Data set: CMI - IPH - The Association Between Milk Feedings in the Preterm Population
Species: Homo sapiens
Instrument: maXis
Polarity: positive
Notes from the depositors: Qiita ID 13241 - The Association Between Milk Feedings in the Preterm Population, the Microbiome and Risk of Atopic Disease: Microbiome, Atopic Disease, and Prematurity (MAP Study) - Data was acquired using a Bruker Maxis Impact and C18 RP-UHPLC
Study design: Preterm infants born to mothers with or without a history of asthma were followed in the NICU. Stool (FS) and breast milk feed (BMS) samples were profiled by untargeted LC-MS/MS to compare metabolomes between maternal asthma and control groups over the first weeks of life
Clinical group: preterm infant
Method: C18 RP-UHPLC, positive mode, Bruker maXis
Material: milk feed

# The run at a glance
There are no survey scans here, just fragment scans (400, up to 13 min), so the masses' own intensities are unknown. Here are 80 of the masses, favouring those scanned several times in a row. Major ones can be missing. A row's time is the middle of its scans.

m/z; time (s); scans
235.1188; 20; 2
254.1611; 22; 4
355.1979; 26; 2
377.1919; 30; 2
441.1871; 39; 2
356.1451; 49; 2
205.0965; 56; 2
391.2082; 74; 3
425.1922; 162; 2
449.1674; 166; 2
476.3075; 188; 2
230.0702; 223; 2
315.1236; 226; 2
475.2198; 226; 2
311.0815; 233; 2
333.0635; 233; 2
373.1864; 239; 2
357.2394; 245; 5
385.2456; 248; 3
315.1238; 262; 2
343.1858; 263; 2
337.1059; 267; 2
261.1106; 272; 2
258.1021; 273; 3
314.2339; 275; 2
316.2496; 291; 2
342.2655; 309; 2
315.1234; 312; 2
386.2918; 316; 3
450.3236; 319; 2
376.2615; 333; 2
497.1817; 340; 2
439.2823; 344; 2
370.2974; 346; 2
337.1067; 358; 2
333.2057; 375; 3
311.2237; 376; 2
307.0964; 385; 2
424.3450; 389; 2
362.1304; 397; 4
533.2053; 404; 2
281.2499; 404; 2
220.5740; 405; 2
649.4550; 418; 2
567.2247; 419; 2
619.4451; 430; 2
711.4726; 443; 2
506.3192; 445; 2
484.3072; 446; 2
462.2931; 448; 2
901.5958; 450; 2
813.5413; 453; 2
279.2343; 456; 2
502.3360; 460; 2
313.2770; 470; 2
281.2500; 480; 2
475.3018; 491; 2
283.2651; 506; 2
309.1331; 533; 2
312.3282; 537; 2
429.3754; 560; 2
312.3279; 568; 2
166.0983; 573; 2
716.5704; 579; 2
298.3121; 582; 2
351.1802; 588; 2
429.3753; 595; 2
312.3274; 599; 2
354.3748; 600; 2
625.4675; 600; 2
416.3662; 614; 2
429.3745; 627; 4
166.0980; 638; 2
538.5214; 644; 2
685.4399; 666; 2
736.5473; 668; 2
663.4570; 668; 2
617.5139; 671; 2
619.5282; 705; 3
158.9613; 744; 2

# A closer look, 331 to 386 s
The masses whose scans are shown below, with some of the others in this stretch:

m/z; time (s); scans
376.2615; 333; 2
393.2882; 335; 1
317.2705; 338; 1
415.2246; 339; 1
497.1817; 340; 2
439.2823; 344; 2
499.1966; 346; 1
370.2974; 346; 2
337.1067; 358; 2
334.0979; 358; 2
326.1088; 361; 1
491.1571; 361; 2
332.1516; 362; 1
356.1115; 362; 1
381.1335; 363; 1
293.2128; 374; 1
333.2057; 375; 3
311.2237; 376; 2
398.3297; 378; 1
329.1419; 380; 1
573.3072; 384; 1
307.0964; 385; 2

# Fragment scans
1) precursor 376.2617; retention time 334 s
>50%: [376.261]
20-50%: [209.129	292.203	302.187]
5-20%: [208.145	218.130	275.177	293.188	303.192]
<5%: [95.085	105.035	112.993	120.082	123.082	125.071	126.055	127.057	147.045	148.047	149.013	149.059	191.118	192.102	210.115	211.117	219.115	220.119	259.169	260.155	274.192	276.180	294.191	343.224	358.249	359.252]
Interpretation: Fragments: 302.187 C17H24N3O2+, 292.203 C16H26N3O2+, 275.177 C16H23N2O2+, 209.129 C11H17N2O2+. [M+H]+ of C21H33N3O3, probably CC(C)(C)C(=O)Nc1cc(NC(=O)C(C)(C)C)cc(NC(=O)C(C)(C)C)c1. Likely class: Benzene and substituted derivatives.
Chance of each structure for C21H33N3O3 [M+H]+:
- CC(C)(C)C(=O)Nc1cc(NC(=O)C(C)(C)C)cc(NC(=O)C(C)(C)C)c1: 0.70
- something else: 0.30

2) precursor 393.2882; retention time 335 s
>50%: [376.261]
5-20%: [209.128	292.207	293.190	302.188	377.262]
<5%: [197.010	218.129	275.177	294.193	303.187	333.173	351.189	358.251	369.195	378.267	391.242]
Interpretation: Elutes with scan 1, and the two masses fit one molecule, C21H33N3O3, as [M+H]+ there and [M+NH4]+ here. Neutral losses: NH3 to 376.261. [M+NH4]+ of C21H33N3O3; best candidate, uncertain: CC(C)(C)C(=O)Nc1cc(NC(=O)C(C)(C)C)cc(NC(=O)C(C)(C)C)c1.
Chance of each structure for C21H33N3O3 [M+NH4]+:
- CC(C)(C)C(=O)Nc1cc(NC(=O)C(C)(C)C)cc(NC(=O)C(C)(C)C)c1: 0.67
- N-[3,5-bis(2-methylbutanoylamino)phenyl]-2-methylbutanamide, CCC(C)C(=O)Nc1cc(NC(=O)C(C)CC)cc(NC(=O)C(C)CC)c1: 0.05
- something else: 0.28

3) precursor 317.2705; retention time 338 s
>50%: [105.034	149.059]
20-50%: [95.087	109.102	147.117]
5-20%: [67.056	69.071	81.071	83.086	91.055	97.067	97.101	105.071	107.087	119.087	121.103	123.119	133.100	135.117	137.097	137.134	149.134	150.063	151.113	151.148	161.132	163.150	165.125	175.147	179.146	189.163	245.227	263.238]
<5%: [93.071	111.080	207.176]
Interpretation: Assigned ions: 147.117 C11H15+, 109.102 C8H13+, 97.101 C7H13+, 95.087 C7H11+, 83.086 C6H11+, 81.071 C6H9+. Composition C18H37O4+; not identified further. Likely class: Fatty Acyls.

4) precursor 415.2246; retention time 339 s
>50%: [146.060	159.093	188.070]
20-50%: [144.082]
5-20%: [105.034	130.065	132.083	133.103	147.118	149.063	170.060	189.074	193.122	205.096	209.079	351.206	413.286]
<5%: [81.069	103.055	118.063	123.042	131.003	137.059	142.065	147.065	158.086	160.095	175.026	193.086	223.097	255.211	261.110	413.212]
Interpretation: Neutral losses: CH2O2 + H2O to 351.206. Likely formula C23H30N2O5 ([M+H]+, ion C23H31N2O5+). A better scan would help confirm this.

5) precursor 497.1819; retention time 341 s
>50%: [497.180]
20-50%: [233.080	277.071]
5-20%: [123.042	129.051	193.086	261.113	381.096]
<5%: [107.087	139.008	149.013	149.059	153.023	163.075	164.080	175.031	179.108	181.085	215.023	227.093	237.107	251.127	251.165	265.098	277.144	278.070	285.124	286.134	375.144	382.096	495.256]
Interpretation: Likely formula C25H30O9 ([M+Na]+, ion C25H30NaO9+). Likely class: Benzene and substituted derivatives.

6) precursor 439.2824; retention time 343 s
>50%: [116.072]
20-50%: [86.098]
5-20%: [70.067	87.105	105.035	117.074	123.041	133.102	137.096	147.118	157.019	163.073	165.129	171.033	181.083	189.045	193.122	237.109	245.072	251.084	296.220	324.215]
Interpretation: Peaks explained: 116.072 C5H10NO2+, 86.098 C5H12N+. Best ion formula, uncertain: C23H39N2O6+.
Chance of each structure for C23H38N2O6 [M+H]+:
- CCC(C)C(NC(=O)CC1CCC(=O)C1CCCCCO)C(=O)N1CCCC1C(=O)O (in silico): 0.17
- something else: 0.83

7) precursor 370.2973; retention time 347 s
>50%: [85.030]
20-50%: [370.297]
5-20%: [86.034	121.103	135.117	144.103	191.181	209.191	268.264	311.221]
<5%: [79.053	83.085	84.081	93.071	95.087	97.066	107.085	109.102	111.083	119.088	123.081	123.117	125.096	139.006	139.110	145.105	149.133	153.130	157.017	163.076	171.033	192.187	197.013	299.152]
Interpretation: Neutral losses: C3H9N to 311.221. Best ion formula, uncertain: C21H40NO4+. A better scan would help confirm this.

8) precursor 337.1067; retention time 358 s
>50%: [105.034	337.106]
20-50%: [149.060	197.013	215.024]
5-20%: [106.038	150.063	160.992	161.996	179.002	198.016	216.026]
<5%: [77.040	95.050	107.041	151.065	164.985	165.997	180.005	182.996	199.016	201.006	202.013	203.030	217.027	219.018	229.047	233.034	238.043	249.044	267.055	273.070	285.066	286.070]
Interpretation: [M+Na]+ of C18H18O5, probably Diethylene glycol dibenzoate, O=C(OCCOCCOC(=O)c1ccccc1)c1ccccc1. Likely class: Benzene and substituted derivatives.
Chance of each structure for C18H18O5 [M+Na]+:
- Diethylene glycol dibenzoate, O=C(OCCOCCOC(=O)c1ccccc1)c1ccccc1: 0.88
- something else: 0.12

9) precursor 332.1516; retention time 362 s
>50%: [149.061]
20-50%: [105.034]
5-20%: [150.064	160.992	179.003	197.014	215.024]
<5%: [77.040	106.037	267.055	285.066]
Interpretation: Appears at about the same time as scan 8, and the two masses fit one molecule, C18H18O5, as [M+Na]+ there and [M+NH4]+ here. Diethylene glycol dibenzoate, O=C(OCCOCCOC(=O)c1ccccc1)c1ccccc1; C18H18O5, [M+NH4]+. No standard was run.
Chance of each structure for C18H18O5 [M+NH4]+:
- Diethylene glycol dibenzoate, O=C(OCCOCCOC(=O)c1ccccc1)c1ccccc1: 0.92
- something else: 0.08

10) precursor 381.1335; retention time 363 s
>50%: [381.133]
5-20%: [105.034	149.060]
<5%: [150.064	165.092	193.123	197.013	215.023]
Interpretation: Assigned ions: 193.123 C12H17O2+, 165.092 C10H13O2+, 149.060 C9H9O2+, 105.034 C7H5O+. [M+Na]+ of C20H22O6, probably Triethylene glycol dibenzoate, O=C(OCCOCCOCCOC(=O)c1ccccc1)c1ccccc1.
Chance of each structure for C20H22O6 [M+Na]+:
- Triethylene glycol dibenzoate, O=C(OCCOCCOCCOC(=O)c1ccccc1)c1ccccc1: 0.81
- something else: 0.19

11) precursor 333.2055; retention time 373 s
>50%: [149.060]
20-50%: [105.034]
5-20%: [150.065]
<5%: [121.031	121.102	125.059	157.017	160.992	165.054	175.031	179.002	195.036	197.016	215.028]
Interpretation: Likely formula C18H30O4 ([M+Na]+, ion C18H30NaO4+). Another ion of the same compound would help confirm this.

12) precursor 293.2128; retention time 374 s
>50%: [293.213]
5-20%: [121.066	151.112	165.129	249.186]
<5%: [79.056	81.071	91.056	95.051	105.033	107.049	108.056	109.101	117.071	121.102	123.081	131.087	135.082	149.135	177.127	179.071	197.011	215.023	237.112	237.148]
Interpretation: Neutral losses: C4H8 to 237.148. Best ion formula, uncertain: C18H29O3+. A better scan would help confirm this.

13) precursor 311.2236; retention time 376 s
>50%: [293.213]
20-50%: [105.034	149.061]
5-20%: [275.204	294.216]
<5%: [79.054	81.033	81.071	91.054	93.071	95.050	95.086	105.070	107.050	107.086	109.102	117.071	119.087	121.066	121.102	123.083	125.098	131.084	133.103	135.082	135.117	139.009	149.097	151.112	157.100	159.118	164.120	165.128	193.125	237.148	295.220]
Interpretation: Appears at about the same time as scan 11, and the two masses fit one molecule, C18H30O4, as [M+Na]+ there and [M+H]+ here. That would make the ion C18H31O4+.

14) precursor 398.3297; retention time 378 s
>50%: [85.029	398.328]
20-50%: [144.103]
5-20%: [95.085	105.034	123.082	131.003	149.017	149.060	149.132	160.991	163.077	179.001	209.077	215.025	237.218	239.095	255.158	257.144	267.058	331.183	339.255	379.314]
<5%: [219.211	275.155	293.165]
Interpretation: Neutral losses: C3H9N to 339.255. Best ion formula, uncertain: C23H44NO4+. Likely class: Fatty Acyls.

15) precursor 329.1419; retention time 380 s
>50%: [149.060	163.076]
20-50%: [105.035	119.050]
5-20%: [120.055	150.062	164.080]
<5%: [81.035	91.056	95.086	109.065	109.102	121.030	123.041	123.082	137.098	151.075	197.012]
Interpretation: [M+H]+ of C19H20O5; best candidate, uncertain: 2-(2-benzoyloxyethoxy)ethyl 4-methylbenzoate, Cc1ccc(C(=O)OCCOCCOC(=O)c2ccccc2)cc1. Likely class: Benzene and substituted derivatives.
Chance of each structure for C19H20O5 [M+H]+:
- 2-(2-benzoyloxyethoxy)ethyl 4-methylbenzoate, Cc1ccc(C(=O)OCCOCCOC(=O)c2ccccc2)cc1: 0.61
- something else: 0.39

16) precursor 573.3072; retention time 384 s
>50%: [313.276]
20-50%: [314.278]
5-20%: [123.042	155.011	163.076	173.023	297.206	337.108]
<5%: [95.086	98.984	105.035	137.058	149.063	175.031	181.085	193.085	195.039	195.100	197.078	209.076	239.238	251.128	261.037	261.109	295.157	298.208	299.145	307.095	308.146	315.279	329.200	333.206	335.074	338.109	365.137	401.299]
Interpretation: Assigned product ions: 313.276 C19H37O3+, 297.206 C17H29O4+, 163.076 C10H11O2+, 155.011 C3H8O5P+. Probably LPI 16:0, C25H49O12P, as [M+H]+.

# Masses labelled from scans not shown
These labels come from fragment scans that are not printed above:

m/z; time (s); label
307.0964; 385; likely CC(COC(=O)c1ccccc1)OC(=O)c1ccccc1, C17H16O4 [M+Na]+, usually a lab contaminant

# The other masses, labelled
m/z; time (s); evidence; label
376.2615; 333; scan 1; likely CC(C)(C)C(=O)Nc1cc(NC(=O)C(C)(C)C)cc(NC(=O)C(C)(C)C)c1, C21H33N3O3 [M+H]+, usually a lab contaminant
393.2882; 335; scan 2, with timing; probably [M+NH4]+ of the molecule that gives 376.2615 (C21H33N3O3), usually a lab contaminant
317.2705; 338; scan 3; C18H37O4+
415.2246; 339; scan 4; probably C23H30N2O5 [M+H]+
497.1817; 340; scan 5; probably C25H30O9 [M+Na]+
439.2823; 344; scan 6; tentatively C23H39N2O6+
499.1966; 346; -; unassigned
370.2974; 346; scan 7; tentatively C21H40NO4+
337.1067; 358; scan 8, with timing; probably [M+Na]+ of the molecule that gives 332.1516 (Diethylene glycol dibenzoate), usually a lab contaminant
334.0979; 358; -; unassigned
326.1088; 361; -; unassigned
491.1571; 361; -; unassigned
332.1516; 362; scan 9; Diethylene glycol dibenzoate, C18H18O5 [M+NH4]+, usually a lab contaminant
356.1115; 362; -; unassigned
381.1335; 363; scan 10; likely Triethylene glycol dibenzoate, C20H22O6 [M+Na]+, usually a lab contaminant
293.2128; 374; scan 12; tentatively C18H29O3+
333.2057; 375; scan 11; probably C18H30O4 [M+Na]+
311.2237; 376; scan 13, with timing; probably [M+H]+ of the molecule that gives 333.2057 (C18H30O4)
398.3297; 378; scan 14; tentatively C23H44NO4+
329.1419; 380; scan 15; tentatively 2-(2-benzoyloxyethoxy)ethyl 4-methylbenzoate, C19H20O5 [M+H]+, usually a lab contaminant
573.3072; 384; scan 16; likely LPI 16:0, C25H49O12P [M+H]+

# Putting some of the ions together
- At 333 s, 2 masses probably come from one molecule, likely CC(C)(C)C(=O)Nc1cc(NC(=O)C(C)(C)C)cc(NC(=O)C(C)(C)C)c1 (C21H33N3O3), usually a lab contaminant: 376.2615 [M+H]+ and 393.2882 [M+NH4]+.
- At 362 s, 2 masses probably come from one molecule, Diethylene glycol dibenzoate (C18H18O5), usually a lab contaminant: 332.1516 [M+NH4]+ and 337.1067 [M+Na]+.
- At 375 s, 2 masses probably come from one molecule, C18H30O4: 333.2057 [M+Na]+ and 311.2237 [M+H]+.